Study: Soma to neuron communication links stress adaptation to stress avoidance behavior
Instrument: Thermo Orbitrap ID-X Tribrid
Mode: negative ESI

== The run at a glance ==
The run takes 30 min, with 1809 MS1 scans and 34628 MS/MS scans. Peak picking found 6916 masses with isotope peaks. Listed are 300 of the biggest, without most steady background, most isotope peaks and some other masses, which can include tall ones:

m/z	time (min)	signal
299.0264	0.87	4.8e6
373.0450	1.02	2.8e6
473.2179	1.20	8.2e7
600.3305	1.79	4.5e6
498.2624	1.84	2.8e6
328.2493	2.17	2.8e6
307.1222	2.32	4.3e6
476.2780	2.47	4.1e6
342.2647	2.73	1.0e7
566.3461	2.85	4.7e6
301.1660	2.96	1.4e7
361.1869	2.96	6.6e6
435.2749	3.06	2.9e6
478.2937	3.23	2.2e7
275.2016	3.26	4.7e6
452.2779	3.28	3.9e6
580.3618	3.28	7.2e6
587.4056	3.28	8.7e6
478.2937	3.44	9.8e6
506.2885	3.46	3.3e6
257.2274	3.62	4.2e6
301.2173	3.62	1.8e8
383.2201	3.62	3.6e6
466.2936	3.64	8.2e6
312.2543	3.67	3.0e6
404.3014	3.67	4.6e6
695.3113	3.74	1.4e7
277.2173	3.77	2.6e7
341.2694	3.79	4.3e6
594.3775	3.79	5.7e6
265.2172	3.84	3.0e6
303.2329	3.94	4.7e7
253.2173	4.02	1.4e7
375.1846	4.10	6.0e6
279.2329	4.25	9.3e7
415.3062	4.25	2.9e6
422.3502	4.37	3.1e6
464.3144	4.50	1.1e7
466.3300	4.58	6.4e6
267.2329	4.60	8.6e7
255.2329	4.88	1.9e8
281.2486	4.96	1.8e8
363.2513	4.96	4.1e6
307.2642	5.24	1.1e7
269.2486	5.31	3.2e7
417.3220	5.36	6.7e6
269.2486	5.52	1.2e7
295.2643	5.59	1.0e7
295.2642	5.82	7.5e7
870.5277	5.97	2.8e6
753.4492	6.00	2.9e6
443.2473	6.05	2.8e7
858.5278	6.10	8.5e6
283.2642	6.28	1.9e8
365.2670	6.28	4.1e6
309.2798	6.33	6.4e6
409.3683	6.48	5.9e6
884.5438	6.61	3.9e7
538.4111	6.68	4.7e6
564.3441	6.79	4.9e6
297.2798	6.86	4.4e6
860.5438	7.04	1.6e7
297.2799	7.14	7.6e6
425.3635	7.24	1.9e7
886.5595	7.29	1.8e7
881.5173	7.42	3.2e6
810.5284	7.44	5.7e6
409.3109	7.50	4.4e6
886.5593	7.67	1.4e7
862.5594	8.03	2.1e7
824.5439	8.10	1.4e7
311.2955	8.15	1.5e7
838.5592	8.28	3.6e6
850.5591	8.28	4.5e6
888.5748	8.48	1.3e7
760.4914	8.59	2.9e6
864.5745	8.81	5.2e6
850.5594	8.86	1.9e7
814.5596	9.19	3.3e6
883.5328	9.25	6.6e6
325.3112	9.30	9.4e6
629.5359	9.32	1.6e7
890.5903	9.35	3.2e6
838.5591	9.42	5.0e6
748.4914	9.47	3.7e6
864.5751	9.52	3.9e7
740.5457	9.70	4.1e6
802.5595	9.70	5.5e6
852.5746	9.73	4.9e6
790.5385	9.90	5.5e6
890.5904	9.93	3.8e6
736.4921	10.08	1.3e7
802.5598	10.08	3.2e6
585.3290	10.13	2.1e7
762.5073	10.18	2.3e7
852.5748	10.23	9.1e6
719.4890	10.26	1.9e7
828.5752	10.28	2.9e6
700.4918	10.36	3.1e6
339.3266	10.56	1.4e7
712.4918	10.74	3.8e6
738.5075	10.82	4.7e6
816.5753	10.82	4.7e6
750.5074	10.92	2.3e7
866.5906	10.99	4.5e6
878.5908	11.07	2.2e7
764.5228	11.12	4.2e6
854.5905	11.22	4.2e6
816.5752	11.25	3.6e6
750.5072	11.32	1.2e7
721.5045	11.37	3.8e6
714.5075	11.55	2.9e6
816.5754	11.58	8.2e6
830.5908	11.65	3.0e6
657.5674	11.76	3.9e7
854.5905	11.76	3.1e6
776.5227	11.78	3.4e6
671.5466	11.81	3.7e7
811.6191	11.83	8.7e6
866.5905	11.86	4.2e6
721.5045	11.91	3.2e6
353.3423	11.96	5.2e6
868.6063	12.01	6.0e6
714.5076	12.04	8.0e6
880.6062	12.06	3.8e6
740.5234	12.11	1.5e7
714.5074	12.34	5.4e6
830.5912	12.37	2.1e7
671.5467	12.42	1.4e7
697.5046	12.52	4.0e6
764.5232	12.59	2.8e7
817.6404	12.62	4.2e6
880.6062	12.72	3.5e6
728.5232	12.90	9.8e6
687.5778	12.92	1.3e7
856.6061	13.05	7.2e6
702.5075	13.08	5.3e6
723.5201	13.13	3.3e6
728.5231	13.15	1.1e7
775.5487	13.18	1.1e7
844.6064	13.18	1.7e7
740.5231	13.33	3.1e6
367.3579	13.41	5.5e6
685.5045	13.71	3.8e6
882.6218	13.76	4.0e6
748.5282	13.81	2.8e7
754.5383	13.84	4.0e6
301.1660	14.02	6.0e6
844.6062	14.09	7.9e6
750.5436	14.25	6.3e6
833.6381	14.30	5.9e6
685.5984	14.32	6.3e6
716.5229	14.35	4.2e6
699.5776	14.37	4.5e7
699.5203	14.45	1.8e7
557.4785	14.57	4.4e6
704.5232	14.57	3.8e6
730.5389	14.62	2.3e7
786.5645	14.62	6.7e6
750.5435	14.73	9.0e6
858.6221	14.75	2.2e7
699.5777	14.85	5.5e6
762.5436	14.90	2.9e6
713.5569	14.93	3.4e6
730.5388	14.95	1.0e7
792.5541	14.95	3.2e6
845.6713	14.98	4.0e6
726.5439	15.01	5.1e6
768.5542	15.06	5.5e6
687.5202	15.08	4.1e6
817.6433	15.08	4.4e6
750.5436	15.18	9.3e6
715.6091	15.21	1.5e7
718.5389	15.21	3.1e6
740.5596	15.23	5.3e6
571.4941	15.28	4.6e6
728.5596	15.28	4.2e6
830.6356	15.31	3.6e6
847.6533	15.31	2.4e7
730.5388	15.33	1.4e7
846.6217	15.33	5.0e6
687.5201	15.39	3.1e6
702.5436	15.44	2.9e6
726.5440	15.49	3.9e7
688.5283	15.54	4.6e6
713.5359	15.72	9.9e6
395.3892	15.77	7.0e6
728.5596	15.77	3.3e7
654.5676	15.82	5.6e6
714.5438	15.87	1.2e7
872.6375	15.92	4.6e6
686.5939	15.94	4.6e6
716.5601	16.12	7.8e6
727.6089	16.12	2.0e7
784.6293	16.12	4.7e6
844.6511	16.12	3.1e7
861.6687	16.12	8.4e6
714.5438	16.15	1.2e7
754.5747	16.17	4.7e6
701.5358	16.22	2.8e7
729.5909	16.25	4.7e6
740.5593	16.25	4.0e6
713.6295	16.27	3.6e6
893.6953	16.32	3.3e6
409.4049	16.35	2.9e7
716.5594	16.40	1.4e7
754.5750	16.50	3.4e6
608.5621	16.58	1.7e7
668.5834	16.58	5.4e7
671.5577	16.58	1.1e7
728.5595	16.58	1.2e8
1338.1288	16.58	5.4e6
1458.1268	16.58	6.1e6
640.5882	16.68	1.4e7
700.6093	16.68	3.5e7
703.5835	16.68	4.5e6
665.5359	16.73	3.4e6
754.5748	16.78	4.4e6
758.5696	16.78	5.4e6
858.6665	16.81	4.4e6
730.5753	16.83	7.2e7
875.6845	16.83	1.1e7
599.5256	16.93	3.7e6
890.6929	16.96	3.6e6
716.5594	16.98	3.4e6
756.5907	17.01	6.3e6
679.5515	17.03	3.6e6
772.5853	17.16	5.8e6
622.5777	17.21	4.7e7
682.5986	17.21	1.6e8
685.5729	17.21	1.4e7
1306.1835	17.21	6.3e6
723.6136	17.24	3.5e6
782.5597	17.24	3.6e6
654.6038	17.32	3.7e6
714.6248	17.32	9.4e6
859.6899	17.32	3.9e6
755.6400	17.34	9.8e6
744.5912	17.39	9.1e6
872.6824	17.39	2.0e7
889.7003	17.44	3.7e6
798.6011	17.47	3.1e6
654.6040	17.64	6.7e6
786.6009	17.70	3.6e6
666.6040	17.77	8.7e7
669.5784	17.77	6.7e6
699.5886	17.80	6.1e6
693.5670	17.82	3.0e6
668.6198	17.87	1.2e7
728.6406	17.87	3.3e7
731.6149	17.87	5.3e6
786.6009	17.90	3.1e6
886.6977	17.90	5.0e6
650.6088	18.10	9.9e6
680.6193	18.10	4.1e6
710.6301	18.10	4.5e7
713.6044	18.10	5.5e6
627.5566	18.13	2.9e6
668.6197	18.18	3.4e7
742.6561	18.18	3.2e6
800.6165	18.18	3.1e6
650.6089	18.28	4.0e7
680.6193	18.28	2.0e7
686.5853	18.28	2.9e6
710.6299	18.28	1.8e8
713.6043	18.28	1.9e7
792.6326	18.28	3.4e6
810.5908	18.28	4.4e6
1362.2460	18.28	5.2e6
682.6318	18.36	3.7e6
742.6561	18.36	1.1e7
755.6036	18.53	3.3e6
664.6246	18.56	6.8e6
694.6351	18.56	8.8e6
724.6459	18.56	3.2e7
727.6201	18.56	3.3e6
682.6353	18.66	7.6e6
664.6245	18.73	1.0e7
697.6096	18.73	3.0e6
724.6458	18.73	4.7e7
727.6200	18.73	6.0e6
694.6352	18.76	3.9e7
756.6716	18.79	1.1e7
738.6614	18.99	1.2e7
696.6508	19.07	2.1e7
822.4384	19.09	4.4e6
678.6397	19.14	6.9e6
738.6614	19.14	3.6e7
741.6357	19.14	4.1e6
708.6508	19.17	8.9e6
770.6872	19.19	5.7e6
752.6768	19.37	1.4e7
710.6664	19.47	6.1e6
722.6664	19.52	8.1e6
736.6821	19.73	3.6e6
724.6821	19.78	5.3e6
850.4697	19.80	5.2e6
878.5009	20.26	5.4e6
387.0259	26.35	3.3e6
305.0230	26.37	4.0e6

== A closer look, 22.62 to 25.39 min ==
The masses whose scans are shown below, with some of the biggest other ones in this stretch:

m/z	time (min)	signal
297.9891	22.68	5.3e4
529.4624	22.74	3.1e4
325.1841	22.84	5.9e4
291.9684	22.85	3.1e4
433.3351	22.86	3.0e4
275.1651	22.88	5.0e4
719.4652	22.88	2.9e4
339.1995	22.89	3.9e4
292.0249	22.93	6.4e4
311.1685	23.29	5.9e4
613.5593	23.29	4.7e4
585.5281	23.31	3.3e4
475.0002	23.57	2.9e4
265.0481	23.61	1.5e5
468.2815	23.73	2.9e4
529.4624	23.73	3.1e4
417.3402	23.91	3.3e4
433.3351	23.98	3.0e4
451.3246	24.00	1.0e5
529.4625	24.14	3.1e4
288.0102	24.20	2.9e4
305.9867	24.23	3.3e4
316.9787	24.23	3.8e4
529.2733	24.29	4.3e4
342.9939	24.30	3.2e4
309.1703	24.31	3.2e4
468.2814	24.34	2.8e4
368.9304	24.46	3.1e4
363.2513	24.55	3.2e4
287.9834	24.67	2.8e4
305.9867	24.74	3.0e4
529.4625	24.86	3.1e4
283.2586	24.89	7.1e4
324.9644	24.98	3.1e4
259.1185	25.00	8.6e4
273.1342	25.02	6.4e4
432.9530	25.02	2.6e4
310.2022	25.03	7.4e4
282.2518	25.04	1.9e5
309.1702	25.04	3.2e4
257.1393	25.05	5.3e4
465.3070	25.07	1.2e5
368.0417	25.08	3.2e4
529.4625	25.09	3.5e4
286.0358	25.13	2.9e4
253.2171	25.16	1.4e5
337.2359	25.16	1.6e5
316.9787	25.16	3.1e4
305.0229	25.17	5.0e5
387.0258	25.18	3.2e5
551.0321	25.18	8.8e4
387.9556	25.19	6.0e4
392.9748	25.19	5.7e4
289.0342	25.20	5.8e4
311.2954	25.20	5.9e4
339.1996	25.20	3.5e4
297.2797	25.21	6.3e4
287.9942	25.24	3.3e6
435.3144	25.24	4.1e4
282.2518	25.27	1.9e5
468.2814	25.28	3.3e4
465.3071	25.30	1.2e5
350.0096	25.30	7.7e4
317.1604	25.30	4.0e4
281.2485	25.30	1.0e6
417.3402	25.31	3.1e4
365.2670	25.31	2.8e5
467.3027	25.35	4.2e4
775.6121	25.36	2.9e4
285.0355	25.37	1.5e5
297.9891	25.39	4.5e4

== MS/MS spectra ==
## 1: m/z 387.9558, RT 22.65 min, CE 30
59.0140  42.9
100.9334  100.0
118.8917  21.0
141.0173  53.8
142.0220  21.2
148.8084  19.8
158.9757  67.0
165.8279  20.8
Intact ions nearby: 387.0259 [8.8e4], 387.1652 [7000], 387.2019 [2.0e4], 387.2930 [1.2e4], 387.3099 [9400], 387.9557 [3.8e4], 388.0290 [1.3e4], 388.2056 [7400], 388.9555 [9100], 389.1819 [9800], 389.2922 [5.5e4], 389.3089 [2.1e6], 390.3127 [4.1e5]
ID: Likely inorganic or metal-containing ion. Estimated probability 0.80. The spectrum may be mixed.

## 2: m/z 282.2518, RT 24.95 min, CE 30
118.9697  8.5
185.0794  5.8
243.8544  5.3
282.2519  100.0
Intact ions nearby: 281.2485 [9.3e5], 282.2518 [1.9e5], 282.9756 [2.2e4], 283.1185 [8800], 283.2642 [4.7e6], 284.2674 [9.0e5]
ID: Tentative composition C18H33O2-. The selected precursor is its M+1 isotope peak.

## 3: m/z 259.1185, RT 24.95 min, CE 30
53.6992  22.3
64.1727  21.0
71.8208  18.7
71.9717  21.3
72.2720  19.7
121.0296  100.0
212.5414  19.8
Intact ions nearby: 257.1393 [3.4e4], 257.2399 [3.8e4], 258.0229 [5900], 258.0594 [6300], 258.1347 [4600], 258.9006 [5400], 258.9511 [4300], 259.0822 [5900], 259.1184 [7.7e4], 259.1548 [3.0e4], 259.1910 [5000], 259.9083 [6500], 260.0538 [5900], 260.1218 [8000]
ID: Tentative composition C12H19O6-. A better scan would help confirm this. Much of the strong signal is not assigned to this ion.

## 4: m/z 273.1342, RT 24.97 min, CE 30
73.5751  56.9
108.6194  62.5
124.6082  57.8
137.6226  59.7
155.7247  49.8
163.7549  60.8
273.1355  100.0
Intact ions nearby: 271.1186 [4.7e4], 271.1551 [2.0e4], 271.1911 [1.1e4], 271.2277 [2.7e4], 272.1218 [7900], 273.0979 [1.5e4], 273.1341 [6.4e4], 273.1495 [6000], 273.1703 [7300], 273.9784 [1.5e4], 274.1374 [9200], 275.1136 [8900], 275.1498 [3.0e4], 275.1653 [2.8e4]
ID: Tentative composition C13H21O6-. A better scan would help confirm this. Much of the strong signal is not assigned to this ion.

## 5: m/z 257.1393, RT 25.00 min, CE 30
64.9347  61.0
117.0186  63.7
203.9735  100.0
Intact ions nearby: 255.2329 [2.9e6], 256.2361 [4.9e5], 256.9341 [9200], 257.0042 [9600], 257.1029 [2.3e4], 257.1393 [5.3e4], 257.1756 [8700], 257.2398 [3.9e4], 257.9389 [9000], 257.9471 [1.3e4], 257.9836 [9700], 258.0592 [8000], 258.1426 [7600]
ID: Tentative composition C13H21O5-. The spectrum may be mixed.

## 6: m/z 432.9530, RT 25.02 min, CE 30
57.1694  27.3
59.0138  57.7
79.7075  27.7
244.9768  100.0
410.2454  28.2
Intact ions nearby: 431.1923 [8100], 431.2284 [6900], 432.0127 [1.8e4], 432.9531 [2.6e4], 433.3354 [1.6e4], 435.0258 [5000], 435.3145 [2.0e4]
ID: Likely inorganic or metal-containing ion. A better scan would help confirm this. Estimated probability 0.78.

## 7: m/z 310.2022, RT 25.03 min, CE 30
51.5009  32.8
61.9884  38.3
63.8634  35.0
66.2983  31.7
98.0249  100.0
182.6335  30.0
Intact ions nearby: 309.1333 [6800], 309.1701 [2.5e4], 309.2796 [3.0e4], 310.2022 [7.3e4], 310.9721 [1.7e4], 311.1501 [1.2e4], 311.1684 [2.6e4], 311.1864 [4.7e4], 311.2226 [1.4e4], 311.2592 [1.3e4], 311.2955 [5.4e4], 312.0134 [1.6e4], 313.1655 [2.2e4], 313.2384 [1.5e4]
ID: Tentative composition C17H28NO4-. A better scan would help confirm this. Estimated probability 0.84.
Peak assignments:
  98.0249 = C4H4NO2-

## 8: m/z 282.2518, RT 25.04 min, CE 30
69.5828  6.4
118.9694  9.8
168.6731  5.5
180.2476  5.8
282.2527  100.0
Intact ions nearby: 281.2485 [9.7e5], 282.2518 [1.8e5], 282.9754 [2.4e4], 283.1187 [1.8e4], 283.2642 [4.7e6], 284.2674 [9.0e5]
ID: Tentative composition C18H33O2-. The selected precursor is its M+1 isotope peak.

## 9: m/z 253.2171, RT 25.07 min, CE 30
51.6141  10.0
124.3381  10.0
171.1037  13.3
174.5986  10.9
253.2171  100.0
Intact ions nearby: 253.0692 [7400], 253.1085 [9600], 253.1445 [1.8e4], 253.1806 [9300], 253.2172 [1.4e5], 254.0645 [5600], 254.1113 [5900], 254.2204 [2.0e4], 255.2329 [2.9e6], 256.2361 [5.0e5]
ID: Tentative composition C16H29O2-. A better scan would help confirm this.

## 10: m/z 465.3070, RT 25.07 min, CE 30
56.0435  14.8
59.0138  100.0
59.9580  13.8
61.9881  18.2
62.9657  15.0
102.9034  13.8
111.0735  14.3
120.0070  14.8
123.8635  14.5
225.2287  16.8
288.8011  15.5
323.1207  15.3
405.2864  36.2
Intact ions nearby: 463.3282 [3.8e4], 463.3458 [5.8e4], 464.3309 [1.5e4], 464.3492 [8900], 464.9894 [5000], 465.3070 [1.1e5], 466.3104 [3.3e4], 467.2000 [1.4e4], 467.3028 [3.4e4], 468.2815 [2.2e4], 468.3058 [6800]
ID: Losses from the precursor: C2H4O2 to 405.2864. Ranked ion formulas (unconfirmed): C23H45O9-, score 0.19.

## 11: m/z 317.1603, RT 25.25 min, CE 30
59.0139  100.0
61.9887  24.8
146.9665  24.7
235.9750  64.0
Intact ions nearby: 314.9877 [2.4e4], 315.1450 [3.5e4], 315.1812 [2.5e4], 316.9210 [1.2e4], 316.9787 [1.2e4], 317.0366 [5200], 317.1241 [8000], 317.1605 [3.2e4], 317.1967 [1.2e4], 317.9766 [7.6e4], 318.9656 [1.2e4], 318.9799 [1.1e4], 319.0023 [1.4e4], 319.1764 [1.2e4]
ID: Tentative composition C15H25O7-. A better scan would help confirm this. Much of the strong signal is not assigned to this ion. The spectrum may be mixed.

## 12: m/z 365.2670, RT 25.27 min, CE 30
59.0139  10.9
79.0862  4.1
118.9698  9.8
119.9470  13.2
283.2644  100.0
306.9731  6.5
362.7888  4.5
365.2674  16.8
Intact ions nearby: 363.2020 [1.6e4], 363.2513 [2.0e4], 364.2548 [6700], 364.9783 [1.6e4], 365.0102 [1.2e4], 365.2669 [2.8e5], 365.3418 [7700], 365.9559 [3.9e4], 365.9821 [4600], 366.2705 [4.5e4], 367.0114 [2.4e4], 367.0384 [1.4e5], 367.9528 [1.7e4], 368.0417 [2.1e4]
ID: Tentative composition C20H38NaO4-. Another ion of the same compound would help confirm this. Estimated probability 0.81.
Peak assignments:
  365.2674 = C20H38NaO4- (precursor)
  283.2644 = C18H35O2- (C2H3NaO2 lost)
  59.0139 = C2H3O2-

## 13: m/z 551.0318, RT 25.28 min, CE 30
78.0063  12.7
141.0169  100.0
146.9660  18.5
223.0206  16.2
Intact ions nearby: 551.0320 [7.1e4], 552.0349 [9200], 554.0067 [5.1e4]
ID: Reads as salt cluster ion (C14H21O14Na6-). Estimated probability 0.94.

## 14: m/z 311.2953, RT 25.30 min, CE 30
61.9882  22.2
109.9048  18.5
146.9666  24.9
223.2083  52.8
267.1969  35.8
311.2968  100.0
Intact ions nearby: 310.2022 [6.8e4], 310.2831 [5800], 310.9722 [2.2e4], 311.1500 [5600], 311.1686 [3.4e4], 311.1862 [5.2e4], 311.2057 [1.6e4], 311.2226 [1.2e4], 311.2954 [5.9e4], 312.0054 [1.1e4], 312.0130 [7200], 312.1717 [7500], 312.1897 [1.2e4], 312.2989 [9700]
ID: Tentative composition C20H39O2-. The spectrum may be mixed.

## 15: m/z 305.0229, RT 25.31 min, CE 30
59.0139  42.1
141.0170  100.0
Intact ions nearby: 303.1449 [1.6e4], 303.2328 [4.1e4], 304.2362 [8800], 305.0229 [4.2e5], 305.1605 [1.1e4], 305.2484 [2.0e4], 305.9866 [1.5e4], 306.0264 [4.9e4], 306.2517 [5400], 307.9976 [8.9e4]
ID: Reads as salt cluster ion (C8H12O8Na3-). Estimated probability 0.97.

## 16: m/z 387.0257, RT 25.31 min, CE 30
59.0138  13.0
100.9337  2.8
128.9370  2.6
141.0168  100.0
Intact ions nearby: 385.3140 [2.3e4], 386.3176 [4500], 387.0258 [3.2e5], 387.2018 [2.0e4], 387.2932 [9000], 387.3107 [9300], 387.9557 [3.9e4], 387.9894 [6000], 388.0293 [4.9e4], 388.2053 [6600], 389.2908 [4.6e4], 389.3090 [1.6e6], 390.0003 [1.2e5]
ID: Reads as salt cluster ion (C10H15O10Na4-). Estimated probability 0.89.

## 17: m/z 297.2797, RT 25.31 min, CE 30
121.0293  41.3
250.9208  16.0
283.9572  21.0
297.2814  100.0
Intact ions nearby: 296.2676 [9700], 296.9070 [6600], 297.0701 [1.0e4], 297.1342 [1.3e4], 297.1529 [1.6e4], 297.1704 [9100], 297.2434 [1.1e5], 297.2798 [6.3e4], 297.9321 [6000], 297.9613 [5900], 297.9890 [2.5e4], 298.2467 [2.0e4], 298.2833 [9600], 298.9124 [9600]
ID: Ion formula C19H37O2-; adduct and structure open. The spectrum may be mixed.

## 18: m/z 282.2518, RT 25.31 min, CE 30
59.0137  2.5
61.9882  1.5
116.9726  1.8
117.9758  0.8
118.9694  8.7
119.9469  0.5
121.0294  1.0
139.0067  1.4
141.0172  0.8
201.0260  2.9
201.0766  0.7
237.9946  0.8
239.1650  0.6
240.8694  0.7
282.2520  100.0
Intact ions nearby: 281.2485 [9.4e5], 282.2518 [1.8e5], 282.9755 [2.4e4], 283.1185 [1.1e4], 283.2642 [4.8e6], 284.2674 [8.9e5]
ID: Tentative composition C18H33O2-. The selected precursor is its M+1 isotope peak.

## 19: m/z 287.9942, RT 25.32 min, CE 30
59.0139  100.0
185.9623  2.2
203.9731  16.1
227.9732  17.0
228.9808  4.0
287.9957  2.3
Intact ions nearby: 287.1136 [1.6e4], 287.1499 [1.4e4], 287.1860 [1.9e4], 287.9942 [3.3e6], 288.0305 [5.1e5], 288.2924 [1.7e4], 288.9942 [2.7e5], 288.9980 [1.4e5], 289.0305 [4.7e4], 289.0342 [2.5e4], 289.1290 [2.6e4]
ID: Losses from the precursor: C2H4O2 to 227.9732. Ranked ion formulas (unconfirmed): C8H8N3O5P2-, score 0.64. If right, neutral C8H9N3O5P2, [M-H]-. Assuming C8H8N3O5P2-: assigned product ions: 227.9732 C6H4N3O3P2-, 203.9731 C4H4N3O3P2-, 59.0139 C2H3O2-.

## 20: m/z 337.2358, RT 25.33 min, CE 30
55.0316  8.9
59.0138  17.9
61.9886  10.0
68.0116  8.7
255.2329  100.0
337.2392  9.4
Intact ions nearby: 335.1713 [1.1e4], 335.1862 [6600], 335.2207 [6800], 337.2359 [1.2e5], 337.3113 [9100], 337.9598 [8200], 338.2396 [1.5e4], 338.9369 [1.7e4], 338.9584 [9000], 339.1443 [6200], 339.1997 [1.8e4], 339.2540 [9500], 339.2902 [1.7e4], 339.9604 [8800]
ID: Tentative composition C18H34NaO4-. Another ion of the same compound would help confirm this. Estimated probability 0.78.
Peak assignments:
  337.2392 = C18H34NaO4- (precursor)
  255.2329 = C16H31O2- (C2H3NaO2 lost)
  59.0138 = C2H3O2-

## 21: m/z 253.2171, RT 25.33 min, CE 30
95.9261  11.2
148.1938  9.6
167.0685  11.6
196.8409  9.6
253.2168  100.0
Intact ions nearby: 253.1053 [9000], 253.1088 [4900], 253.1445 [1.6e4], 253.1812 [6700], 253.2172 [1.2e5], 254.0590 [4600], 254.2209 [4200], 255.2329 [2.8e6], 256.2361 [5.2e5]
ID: Ion formula C16H29O2-; adduct and structure open. A better scan would help confirm this.

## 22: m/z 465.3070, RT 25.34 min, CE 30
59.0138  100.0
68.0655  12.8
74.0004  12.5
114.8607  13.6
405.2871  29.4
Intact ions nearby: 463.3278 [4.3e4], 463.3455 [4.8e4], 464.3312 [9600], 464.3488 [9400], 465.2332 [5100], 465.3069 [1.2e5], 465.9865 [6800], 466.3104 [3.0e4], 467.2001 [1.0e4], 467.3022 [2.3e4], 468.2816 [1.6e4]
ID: Losses from the precursor: C2H4O2 to 405.2871.

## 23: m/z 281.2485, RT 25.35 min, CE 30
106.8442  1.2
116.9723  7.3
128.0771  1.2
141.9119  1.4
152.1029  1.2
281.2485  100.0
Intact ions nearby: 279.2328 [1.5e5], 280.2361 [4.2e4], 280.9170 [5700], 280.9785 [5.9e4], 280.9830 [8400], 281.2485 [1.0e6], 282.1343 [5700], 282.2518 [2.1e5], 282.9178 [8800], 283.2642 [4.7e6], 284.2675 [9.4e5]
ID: Tentative composition C18H33O2-. A better scan would help confirm this.

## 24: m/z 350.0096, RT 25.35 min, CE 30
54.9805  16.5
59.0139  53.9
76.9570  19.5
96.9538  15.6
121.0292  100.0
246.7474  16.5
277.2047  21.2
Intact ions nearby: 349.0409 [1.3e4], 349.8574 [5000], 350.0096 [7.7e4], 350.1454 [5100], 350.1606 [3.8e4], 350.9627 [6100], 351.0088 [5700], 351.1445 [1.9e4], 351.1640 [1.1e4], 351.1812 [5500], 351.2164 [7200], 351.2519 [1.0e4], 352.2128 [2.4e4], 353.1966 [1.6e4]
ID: No confident match or formula.

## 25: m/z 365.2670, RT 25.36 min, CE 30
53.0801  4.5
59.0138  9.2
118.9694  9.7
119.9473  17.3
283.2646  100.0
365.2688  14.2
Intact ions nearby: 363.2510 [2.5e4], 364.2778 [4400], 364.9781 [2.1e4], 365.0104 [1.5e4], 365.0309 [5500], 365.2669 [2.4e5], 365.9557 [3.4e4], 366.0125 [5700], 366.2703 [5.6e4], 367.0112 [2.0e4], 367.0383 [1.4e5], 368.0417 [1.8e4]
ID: Tentative composition C20H38NaO4-. Another ion of the same compound would help confirm this. Estimated probability 0.87.
Peak assignments:
  365.2688 = C20H38NaO4- (precursor)
  283.2646 = C18H35O2- (C2H3NaO2 lost)
  59.0138 = C2H3O2-

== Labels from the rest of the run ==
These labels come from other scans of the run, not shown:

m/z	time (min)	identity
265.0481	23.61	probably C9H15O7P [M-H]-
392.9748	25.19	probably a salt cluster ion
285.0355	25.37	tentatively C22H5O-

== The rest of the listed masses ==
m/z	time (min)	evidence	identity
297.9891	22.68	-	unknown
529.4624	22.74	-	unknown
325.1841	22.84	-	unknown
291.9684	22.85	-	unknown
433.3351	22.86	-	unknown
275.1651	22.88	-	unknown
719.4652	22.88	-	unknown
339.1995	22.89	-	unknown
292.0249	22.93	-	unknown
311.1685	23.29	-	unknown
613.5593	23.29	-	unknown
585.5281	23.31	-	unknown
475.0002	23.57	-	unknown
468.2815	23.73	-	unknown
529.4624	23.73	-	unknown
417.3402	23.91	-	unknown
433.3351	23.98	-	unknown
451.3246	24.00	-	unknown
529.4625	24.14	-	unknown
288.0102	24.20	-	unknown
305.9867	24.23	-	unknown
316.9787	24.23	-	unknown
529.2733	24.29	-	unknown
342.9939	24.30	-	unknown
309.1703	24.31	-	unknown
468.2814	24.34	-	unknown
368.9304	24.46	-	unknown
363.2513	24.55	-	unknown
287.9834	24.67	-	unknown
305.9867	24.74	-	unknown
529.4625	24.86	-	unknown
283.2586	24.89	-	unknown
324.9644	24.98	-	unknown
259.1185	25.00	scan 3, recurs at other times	tentatively C12H19O6- (the spectrum may be mixed) (perhaps background, or a peak's tail)
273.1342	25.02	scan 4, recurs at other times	tentatively C13H21O6- (the spectrum may be mixed) (perhaps background, or a peak's tail)
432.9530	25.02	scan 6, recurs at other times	probably an inorganic or metal-containing ion (perhaps background, or a peak's tail)
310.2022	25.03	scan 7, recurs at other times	tentatively C17H28NO4- (perhaps background, or a peak's tail)
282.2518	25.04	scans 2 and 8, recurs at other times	perhaps an isotope peak of C18H33O2- (perhaps background, or a peak's tail)
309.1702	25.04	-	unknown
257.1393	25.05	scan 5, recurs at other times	tentatively C13H21O5- (the spectrum may be mixed) (perhaps background, or a peak's tail)
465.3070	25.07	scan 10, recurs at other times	unknown (perhaps background, or a peak's tail)
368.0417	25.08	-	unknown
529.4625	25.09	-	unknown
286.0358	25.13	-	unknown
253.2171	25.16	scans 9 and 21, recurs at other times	tentatively C16H29O2- (perhaps background, or a peak's tail)
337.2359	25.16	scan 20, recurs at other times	tentatively C18H34NaO4- (perhaps background, or a peak's tail)
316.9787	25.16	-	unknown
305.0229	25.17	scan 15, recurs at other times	probably a salt cluster ion (perhaps background, or a peak's tail)
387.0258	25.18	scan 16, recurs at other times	probably a salt cluster ion (perhaps background, or a peak's tail)
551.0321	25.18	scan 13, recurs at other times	probably a salt cluster ion (perhaps background, or a peak's tail)
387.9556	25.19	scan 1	probably an inorganic or metal-containing ion
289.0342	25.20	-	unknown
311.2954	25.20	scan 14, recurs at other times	tentatively C20H39O2- (the spectrum may be mixed) (perhaps background, or a peak's tail)
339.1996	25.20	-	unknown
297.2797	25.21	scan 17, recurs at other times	probably C19H37O2- (the spectrum may be mixed) (perhaps background, or a peak's tail)
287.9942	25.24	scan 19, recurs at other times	unknown (perhaps background, or a peak's tail)
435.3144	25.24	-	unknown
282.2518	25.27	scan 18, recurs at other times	perhaps an isotope peak of C18H33O2- (perhaps background, or a peak's tail)
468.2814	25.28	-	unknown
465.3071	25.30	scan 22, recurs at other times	unknown (perhaps background, or a peak's tail)
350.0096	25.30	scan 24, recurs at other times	unknown (perhaps background, or a peak's tail)
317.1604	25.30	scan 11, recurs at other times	tentatively C15H25O7- (the spectrum may be mixed) (perhaps background, or a peak's tail)
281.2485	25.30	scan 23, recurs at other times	tentatively C18H33O2- (perhaps background, or a peak's tail)
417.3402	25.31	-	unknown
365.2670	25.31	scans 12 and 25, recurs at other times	tentatively C20H38NaO4- (perhaps background, or a peak's tail)
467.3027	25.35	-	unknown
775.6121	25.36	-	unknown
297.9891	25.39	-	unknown